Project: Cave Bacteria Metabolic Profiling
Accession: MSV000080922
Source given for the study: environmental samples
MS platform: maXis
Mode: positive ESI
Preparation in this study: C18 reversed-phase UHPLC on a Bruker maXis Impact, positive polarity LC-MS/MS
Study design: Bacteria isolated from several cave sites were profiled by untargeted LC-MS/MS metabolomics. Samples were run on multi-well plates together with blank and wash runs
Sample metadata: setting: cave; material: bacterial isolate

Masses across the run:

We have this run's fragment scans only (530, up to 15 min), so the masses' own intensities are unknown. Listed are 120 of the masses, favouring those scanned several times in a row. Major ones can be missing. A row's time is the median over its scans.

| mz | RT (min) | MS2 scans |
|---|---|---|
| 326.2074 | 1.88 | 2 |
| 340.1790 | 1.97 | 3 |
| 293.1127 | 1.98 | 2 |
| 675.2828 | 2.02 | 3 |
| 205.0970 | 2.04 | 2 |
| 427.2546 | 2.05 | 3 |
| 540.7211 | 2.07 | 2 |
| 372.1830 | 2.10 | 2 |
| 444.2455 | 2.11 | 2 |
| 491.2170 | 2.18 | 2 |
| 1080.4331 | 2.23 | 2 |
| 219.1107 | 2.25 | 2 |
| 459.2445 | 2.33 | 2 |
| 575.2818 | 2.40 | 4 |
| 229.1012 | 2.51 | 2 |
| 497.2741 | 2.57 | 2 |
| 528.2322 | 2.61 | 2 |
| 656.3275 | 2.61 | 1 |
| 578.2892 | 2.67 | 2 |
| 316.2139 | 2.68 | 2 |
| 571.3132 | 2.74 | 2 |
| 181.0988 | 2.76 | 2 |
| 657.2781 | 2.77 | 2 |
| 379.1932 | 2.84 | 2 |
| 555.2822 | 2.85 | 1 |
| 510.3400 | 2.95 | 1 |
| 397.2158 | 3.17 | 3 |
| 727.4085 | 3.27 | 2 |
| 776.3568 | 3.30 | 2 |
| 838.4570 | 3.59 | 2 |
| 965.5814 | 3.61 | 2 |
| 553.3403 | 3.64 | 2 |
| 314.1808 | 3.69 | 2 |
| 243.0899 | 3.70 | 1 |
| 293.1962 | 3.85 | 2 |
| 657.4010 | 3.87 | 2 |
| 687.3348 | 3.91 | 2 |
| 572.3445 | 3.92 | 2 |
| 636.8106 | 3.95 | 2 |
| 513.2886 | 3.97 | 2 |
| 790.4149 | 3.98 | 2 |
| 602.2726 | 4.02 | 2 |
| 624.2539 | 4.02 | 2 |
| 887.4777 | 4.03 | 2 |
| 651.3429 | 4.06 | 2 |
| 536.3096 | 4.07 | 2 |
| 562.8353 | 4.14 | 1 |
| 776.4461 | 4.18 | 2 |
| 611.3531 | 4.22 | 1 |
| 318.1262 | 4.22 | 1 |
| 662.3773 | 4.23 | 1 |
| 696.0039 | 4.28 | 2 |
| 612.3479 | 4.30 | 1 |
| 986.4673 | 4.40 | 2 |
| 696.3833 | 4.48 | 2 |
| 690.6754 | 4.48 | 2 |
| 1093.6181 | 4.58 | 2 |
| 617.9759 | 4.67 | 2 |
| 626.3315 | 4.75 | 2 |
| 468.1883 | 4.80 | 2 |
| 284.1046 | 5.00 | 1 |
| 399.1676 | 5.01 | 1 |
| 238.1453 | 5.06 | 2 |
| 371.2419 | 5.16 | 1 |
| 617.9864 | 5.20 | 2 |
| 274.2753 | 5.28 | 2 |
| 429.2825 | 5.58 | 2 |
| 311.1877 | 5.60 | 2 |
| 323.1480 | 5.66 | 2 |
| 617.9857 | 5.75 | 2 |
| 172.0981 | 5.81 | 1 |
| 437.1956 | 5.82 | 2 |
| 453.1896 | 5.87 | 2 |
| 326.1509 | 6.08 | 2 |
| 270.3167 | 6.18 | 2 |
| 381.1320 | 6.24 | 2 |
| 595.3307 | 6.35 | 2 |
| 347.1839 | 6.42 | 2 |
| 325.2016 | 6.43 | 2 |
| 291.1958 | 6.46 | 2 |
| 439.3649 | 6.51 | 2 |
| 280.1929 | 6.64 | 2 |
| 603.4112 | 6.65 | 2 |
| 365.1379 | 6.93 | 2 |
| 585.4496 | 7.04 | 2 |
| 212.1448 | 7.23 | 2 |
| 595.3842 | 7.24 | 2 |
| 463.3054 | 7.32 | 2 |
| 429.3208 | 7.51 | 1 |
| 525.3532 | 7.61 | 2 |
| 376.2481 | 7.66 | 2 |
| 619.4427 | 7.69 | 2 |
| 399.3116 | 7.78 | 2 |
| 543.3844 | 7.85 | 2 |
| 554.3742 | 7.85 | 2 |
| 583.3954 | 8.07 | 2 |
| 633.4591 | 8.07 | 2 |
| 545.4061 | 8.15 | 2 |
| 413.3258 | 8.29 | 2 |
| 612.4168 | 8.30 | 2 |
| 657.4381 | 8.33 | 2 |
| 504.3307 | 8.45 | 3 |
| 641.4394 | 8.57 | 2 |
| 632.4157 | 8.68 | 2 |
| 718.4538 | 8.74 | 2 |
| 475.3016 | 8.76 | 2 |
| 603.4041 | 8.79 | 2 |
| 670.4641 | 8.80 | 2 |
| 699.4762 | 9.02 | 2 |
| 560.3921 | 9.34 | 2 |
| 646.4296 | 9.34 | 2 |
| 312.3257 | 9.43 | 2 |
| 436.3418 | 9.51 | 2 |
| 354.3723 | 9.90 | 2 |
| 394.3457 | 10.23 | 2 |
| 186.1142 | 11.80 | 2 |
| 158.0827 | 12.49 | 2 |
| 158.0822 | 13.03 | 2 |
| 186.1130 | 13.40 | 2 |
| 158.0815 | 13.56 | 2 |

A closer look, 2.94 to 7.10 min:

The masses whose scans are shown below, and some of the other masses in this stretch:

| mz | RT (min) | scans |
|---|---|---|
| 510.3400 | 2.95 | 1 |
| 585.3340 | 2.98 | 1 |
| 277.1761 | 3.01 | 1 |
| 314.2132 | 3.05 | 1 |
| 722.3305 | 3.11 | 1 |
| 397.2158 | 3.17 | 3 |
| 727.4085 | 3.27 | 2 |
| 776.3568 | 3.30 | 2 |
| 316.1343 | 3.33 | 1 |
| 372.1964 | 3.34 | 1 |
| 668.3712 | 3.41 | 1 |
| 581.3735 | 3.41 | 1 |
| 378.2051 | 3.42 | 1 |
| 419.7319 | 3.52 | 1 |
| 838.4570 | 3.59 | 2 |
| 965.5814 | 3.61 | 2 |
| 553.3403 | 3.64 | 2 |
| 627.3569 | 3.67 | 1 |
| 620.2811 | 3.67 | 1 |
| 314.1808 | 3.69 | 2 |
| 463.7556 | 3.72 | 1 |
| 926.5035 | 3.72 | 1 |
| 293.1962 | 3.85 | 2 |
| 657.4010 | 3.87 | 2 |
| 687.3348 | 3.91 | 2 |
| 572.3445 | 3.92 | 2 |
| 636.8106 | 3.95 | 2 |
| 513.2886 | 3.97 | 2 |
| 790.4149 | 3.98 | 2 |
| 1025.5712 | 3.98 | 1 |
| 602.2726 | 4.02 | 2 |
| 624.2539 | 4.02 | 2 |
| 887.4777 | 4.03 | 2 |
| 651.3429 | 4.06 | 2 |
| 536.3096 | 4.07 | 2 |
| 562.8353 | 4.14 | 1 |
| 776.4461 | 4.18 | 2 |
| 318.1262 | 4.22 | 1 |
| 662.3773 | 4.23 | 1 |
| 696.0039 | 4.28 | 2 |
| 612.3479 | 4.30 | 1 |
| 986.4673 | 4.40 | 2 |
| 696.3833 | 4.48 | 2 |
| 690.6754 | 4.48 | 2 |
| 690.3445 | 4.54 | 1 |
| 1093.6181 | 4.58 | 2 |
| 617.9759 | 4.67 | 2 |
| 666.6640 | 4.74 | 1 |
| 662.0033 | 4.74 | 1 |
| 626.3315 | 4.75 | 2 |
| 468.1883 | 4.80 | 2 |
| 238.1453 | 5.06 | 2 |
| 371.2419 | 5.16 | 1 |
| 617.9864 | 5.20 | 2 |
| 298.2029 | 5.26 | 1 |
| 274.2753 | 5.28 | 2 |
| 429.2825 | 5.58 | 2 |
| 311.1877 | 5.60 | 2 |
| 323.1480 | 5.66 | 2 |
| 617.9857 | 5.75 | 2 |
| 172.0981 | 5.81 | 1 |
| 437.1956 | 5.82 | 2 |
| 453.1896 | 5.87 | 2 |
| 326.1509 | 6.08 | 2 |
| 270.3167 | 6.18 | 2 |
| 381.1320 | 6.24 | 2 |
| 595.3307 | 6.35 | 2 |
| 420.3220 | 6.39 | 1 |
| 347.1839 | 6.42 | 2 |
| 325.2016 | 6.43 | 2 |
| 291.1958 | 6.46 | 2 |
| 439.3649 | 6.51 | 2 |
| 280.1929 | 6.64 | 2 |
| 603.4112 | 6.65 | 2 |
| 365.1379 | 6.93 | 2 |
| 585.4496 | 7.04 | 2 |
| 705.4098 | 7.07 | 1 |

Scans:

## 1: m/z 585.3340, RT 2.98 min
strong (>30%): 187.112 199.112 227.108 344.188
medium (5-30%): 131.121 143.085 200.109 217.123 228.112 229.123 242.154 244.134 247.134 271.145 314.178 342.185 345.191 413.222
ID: Best ion formula, uncertain: C25H45N8O8+. The call may need more than this one scan.
Peak formulas, by exact mass: 342.185 C12H28N3O8+ | 247.134 C15H19O3+ | 229.123 C15H17O2+ | 217.123 C14H17O2+ | 199.112 C14H15O+ | 187.112 C13H15O+ | 143.085 C11H11+

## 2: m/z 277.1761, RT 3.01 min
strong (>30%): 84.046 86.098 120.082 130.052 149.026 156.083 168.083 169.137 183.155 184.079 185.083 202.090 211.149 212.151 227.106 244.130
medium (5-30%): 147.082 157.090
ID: Low-mass fragments fit 86.098 C5H12N+. Often a marker: 86.098 (leucine or isoleucine immonium); isomers are possible.

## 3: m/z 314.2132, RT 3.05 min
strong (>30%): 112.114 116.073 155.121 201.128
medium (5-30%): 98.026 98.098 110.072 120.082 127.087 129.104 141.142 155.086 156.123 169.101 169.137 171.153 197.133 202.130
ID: Best ion formula, uncertain: C20H28NO2+. Much of the strong signal is not assigned to this ion.

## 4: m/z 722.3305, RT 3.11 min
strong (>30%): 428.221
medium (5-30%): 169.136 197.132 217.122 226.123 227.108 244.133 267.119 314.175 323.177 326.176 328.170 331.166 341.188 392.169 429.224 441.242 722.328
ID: Formula candidates: C43H48NO9+, score 0.22.

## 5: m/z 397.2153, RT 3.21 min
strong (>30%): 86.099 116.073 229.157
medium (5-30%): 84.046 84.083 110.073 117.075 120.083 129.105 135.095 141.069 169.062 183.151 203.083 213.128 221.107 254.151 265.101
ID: Low-mass fragments fit 84.083 C5H10N+, 84.046 C4H6NO+.

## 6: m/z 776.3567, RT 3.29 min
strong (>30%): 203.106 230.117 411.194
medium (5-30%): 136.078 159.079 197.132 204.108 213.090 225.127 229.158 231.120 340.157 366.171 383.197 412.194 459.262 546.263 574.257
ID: Ion C35H50N7O13+, likely [M+H]+ of C35H49N7O13; structure open.
Peak formulas, by exact mass: 229.158 C16H21O+ | 225.127 C16H17O+ | 197.132 C15H17+ | 159.079 C11H11O+

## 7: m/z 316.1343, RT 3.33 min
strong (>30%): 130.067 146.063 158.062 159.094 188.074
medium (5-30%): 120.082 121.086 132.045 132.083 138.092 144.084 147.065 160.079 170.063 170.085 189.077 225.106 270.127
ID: Mass differences fit CH2O2 to 270.127. Formula candidates: C13H22N3O4S+, score 0.17.

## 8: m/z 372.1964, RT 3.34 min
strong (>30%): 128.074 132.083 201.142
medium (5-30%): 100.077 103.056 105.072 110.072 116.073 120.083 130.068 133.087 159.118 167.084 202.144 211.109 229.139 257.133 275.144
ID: Best ion formula, uncertain: C20H26N3O4+. This scan alone may not settle the call. Much of the strong signal is not assigned to this ion.

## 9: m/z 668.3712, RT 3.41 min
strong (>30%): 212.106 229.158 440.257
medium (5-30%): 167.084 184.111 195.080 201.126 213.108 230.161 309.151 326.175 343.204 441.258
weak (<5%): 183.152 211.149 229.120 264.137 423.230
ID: Formula candidates: C40H50N3O6+, score 0.09.

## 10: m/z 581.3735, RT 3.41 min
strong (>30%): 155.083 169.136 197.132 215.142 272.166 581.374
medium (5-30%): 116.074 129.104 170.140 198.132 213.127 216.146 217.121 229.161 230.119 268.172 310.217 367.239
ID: Low-mass fragments fit 129.104 C6H13N2O+.

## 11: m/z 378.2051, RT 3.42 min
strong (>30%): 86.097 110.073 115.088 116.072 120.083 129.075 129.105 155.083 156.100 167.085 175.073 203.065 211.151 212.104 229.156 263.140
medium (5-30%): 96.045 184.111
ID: Low-mass fragments fit 116.072 C5H10NO2+, 115.088 C5H11N2O+, 86.097 C5H12N+. Often a marker: 86.097 (leucine or isoleucine immonium); isomers are possible. Formula candidates: C16H32N3O5S+, score 0.08.

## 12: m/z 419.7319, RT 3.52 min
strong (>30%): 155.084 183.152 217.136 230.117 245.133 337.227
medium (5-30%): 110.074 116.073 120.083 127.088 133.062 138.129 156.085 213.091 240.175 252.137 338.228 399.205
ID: Low-mass fragments fit 138.129 C9H16N+, 127.088 C6H11N2O+.

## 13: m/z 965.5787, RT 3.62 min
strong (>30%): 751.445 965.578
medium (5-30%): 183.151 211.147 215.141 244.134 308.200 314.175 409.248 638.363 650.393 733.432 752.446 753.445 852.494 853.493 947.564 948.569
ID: Ion C45H77N10O13+, likely [M+H]+ of C45H76N10O13; structure open.
Peak formulas, by exact mass: 965.578 precursor | 947.564 C45H75N10O12+ (loss of H2O) | 211.147 C16H19+ | 183.151 C10H19N2O+
Structure candidates for C45H76N10O13 [M+H]+, most likely first: CCC(C)C(N)C(=O)N1CCCC1C(=O)N1CCCC1C(=O)NC(CC(C)C)C(=O)NC(C(=O)NC(CCC(N)=O)C(=O)NC(C(=O)N1CCCC1C(=O)NC(C(=O)O)C(C)C)C(C)O)C(C)O (0.51) | something else (0.49)

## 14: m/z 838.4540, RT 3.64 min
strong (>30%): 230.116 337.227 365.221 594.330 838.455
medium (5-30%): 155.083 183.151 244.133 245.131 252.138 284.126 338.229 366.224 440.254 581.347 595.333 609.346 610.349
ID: Ion C41H60N9O10+, likely [M+H]+ of C41H59N9O10; structure open. This scan alone may not settle the call.
Peak formulas, by exact mass: 838.455 precursor | 252.138 C17H18NO+ | 183.151 C10H19N2O+ | 155.083 C7H11N2O2+
Structure candidates for C41H59N9O10 [M+H]+, most likely first: CCC(C)C(NC(=O)C1CCCN1C(=O)CNC(=O)C1CCCN1C(=O)C(Cc1ccccc1)NC(=O)C1CCCN1)C(=O)N1CCCC1C(=O)NC(CC(N)=O)C(=O)O (0.37) | CC(C)CC(NC(=O)C1CCCN1C(=O)CNC(=O)C1CCCN1C(=O)C(Cc1ccccc1)NC(=O)C1CCCN1)C(=O)N1CCCC1C(=O)NC(CC(N)=O)C(=O)O (in silico) (0.03) | something else (0.60)

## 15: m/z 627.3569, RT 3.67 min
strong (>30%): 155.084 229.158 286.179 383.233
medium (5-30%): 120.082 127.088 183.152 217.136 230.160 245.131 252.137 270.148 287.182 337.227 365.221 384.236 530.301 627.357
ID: Ion C32H47N6O7+, likely [M+H]+ of C32H46N6O7; structure open. This scan alone may not settle the call.
Peak formulas, by exact mass: 627.357 precursor | 530.301 C27H40N5O6+ (loss of C5H7NO) | 217.136 C13H17N2O+ | 155.084 C12H11+ | 127.088 C6H11N2O+ | 120.082 C8H10N+
Structure candidates for C32H46N6O7 [M+H]+, most likely first: Isoleucine, L-prolyl-phenylalanyl-prolylglycyl-prolyl-, CCC(C)C(NC(=O)C1CCCN1C(=O)CNC(=O)C1CCCN1C(=O)C(Cc1ccccc1)NC(=O)C1CCCN1)C(=O)O (0.16) | CC(C)CC(NC(=O)C1CCCN1C(=O)CNC(=O)C1CCCN1C(=O)C(N)Cc1ccccc1)C(=O)N1CCCC1C(=O)O (in silico) (0.04) | something else (0.80)

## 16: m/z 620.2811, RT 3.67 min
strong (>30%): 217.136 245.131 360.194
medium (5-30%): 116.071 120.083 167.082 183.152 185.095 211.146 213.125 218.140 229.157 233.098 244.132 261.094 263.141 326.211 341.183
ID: Ion C29H42N5O8S+, likely [M+H]+ of C29H41N5O8S; structure open. This scan alone may not settle the call.
Peak formulas, by exact mass: 213.125 C10H17N2O3+ | 167.082 C8H11N2O2+ | 120.083 C5H14NS+ | 116.071 C5H10NO2+
Structure candidates for C29H41N5O8S [M+H]+, most likely first: CSCCC(NC(=O)C(N)CCC(=O)O)C(=O)N1CCCC1C(=O)NC(Cc1ccccc1)C(=O)N1CCCC1C(=O)O (in silico) (0.19) | something else (0.81)

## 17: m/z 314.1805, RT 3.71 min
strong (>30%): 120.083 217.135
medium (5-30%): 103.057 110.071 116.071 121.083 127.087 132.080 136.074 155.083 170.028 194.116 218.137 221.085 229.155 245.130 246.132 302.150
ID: Low-mass fragments fit 116.071 C5H10NO2+.

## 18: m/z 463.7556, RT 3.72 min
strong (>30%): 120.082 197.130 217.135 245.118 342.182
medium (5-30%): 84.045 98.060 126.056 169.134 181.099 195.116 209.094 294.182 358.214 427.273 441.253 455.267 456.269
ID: Low-mass fragments fit 84.045 C4H6NO+. Often a marker: 84.045 (glutamate or glutamine fragment); isomers are possible.

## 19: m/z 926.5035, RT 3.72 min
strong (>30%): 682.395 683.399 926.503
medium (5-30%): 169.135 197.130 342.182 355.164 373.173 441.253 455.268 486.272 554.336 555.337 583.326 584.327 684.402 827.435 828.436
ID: Tentatively CCC(C)C(NC(=O)C(Cc1ccccc1)NC(=O)C1CCCN1C(=O)C1CCCN1C(=O)C(N)C(C)C)C(=O)NC(CCC(N)=O)C(=O)N1CCCC1C(=O)NC(CCC(=O)O)C(=O)O or a related isomer (C45H67N9O12, [M+H]+).
Peak formulas, by exact mass: 926.503 precursor | 197.130 C10H17N2O2+ | 169.135 C9H17N2O+

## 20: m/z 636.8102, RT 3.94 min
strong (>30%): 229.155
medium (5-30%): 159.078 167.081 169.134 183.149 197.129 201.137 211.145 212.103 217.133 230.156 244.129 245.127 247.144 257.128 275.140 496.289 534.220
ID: Unknown.

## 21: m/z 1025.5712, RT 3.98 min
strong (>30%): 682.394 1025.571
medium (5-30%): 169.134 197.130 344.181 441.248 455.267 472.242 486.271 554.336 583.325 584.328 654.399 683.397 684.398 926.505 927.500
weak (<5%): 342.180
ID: Best ion formula, uncertain: C50H77N10O13+.
Peak formulas, by exact mass: 1025.571 precursor | 197.130 C10H17N2O2+ | 169.134 C9H17N2O+

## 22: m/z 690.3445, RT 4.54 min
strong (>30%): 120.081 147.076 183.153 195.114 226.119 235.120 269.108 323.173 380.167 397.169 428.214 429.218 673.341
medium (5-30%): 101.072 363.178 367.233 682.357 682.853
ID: Low-mass fragments fit 101.072 C4H9N2O+.

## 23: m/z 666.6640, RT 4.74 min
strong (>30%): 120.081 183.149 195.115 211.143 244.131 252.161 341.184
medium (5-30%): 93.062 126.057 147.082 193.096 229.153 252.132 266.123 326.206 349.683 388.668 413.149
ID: Low-mass fragments fit 126.057 C6H8NO2+.

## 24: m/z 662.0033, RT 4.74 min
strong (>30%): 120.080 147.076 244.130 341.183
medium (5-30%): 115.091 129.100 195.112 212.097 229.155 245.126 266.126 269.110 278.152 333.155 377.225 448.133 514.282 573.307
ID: Not annotated.

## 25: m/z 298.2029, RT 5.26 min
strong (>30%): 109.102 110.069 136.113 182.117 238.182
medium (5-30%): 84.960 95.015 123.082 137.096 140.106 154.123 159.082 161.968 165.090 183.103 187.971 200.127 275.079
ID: Ion C16H28NO4+, likely [M+H]+ of C16H27NO4; structure open.
Peak formulas, by exact mass: 238.182 C14H24NO2+ (loss of C2H4O2) | 200.127 C10H18NO3+ (loss of C6H10O) | 183.103 C10H15O3+ | 182.117 C10H16NO2+ | 165.090 C10H13O2+ | 159.082 C11H11O+ | 154.123 C9H16NO+ | 140.106 C8H14NO+ | 137.096 C9H13O+ | 136.113 C9H14N+ | 123.082 C8H11O+ | 109.102 C8H13+

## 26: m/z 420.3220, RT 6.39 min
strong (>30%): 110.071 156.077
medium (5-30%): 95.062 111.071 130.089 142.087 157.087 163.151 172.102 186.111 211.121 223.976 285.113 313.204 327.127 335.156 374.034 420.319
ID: Ion C24H42N3O3+, likely [M+H]+ of C24H41N3O3; structure open.
Peak formulas, by exact mass: 420.319 precursor | 186.111 C9H16NO3+ | 157.087 C8H13O3+ | 156.077 C6H10N3O2+ | 142.087 C7H12NO2+ | 110.071 C5H8N3+ | 95.062 C5H7N2+

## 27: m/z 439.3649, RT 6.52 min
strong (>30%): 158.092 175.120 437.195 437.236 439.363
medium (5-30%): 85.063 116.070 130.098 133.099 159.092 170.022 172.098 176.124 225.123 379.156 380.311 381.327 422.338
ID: Best ion formula, uncertain: C24H47N4O3+.
Peak formulas, by exact mass: 439.363 precursor | 422.338 C24H44N3O3+ (loss of NH3) | 381.327 C21H41N4O2+ (loss of C3H6O) | 225.123 C11H17N2O3+ | 175.120 C6H15N4O2+ | 172.098 C8H14NO3+ | 159.092 C10H11N2+ | 158.092 C6H12N3O2+ | 133.099 C10H13+ | 130.098 C5H12N3O+ | 116.070 C5H10NO2+

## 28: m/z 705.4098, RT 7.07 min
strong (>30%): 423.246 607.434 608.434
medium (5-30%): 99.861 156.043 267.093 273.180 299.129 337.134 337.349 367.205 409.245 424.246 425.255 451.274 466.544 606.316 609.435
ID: A weak lead: PA 34:5;O, C37H63O9P, [M+Na]+.
Peak formulas, by exact mass: 607.434 C37H60NaO5+ (loss of H3PO4) | 337.349 C23H45O+ | 299.129 C18H19O4+

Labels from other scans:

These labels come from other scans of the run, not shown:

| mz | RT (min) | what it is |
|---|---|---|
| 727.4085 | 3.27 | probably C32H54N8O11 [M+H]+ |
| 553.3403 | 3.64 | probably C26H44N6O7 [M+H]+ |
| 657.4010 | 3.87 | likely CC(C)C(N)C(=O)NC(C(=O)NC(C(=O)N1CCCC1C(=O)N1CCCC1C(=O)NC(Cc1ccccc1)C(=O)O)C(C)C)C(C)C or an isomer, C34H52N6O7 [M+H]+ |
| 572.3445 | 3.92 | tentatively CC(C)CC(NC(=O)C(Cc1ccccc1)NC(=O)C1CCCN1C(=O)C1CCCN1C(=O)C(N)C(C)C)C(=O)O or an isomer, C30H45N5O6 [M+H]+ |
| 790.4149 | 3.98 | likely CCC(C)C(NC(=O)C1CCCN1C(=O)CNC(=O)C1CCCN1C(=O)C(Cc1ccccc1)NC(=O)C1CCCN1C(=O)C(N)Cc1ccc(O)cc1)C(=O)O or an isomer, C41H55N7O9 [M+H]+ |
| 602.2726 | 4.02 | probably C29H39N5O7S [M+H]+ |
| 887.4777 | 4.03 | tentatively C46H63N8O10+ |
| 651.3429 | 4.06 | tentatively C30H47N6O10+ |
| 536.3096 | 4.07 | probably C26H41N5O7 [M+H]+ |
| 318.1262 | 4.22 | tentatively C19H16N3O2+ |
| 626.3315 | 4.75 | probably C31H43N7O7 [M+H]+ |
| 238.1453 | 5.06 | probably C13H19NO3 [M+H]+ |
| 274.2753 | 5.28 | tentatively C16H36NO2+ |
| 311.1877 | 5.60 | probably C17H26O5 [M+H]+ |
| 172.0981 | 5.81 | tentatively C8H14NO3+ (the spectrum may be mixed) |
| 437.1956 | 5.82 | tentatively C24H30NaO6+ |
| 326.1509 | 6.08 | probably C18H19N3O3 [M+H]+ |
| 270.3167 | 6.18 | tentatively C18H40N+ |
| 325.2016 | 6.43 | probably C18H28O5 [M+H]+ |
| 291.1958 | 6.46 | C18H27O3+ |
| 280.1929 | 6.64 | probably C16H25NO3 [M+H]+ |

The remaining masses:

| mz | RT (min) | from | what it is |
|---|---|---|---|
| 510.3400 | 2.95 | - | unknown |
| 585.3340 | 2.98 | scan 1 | tentatively C25H45N8O8+ |
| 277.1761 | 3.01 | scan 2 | unknown |
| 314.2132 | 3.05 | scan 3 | tentatively C20H28NO2+ (the spectrum may be mixed) |
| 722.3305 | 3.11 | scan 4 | unknown |
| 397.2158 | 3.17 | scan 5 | unknown |
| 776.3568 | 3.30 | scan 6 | probably C35H49N7O13 [M+H]+ |
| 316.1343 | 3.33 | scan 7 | unknown |
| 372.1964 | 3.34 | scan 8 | tentatively C20H26N3O4+ (the spectrum may be mixed) |
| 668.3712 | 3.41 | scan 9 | unknown |
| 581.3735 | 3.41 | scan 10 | unknown |
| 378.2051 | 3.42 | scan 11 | unknown |
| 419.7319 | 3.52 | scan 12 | unknown |
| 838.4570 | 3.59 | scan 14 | probably C41H59N9O10 [M+H]+ |
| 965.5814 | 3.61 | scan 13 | probably C45H76N10O13 [M+H]+ |
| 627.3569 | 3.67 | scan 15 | probably C32H46N6O7 [M+H]+ |
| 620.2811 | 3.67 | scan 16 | probably C29H41N5O8S [M+H]+ |
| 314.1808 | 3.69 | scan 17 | unknown |
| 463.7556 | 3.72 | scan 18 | unknown |
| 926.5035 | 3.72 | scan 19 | tentatively CCC(C)C(NC(=O)C(Cc1ccccc1)NC(=O)C1CCCN1C(=O)C1CCCN1C(=O)C(N)C(C)C)C(=O)NC(CCC(N)=O)C(=O)N1CCCC1C(=O)NC(CCC(=O)O)C(=O)O or an isomer, C45H67N9O12 [M+H]+ |
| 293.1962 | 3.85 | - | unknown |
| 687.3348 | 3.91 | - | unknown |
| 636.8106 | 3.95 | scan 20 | unknown |
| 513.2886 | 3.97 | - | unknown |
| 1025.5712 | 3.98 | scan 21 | tentatively C50H77N10O13+ |
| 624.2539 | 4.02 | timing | probably [M+Na]+ of the molecule that gives 602.2726 (C29H39N5O7S) |
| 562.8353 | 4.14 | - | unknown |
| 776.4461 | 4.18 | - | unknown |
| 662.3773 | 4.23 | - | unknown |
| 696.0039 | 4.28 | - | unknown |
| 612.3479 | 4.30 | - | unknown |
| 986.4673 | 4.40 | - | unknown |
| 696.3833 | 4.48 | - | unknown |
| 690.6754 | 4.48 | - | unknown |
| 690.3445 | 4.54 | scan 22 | unknown |
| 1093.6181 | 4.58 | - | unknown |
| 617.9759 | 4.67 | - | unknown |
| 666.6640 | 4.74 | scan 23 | unknown |
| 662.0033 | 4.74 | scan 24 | unknown |
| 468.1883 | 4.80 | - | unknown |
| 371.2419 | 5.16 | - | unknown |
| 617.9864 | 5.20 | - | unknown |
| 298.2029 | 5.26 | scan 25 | probably C16H27NO4 [M+H]+ |
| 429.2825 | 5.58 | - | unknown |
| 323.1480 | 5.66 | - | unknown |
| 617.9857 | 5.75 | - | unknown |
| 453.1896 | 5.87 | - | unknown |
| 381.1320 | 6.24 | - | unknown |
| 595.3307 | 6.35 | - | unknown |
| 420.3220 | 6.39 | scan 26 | probably C24H41N3O3 [M+H]+ |
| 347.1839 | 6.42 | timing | probably [M+Na]+ of the molecule that gives 325.2016 (C18H28O5) |
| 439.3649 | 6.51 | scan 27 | tentatively C24H47N4O3+ |
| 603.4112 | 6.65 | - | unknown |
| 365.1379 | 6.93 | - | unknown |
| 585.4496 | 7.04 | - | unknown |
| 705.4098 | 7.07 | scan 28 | tentatively PA 34:5;O, C37H63O9P [M+Na]+ |

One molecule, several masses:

- At 4.02 min, 2 masses probably come from one molecule, C29H39N5O7S: 602.2726 [M+H]+ and 624.2539 [M+Na]+.
- At 6.43 min, 2 masses probably come from one molecule, C18H28O5: 325.2016 [M+H]+ and 347.1839 [M+Na]+.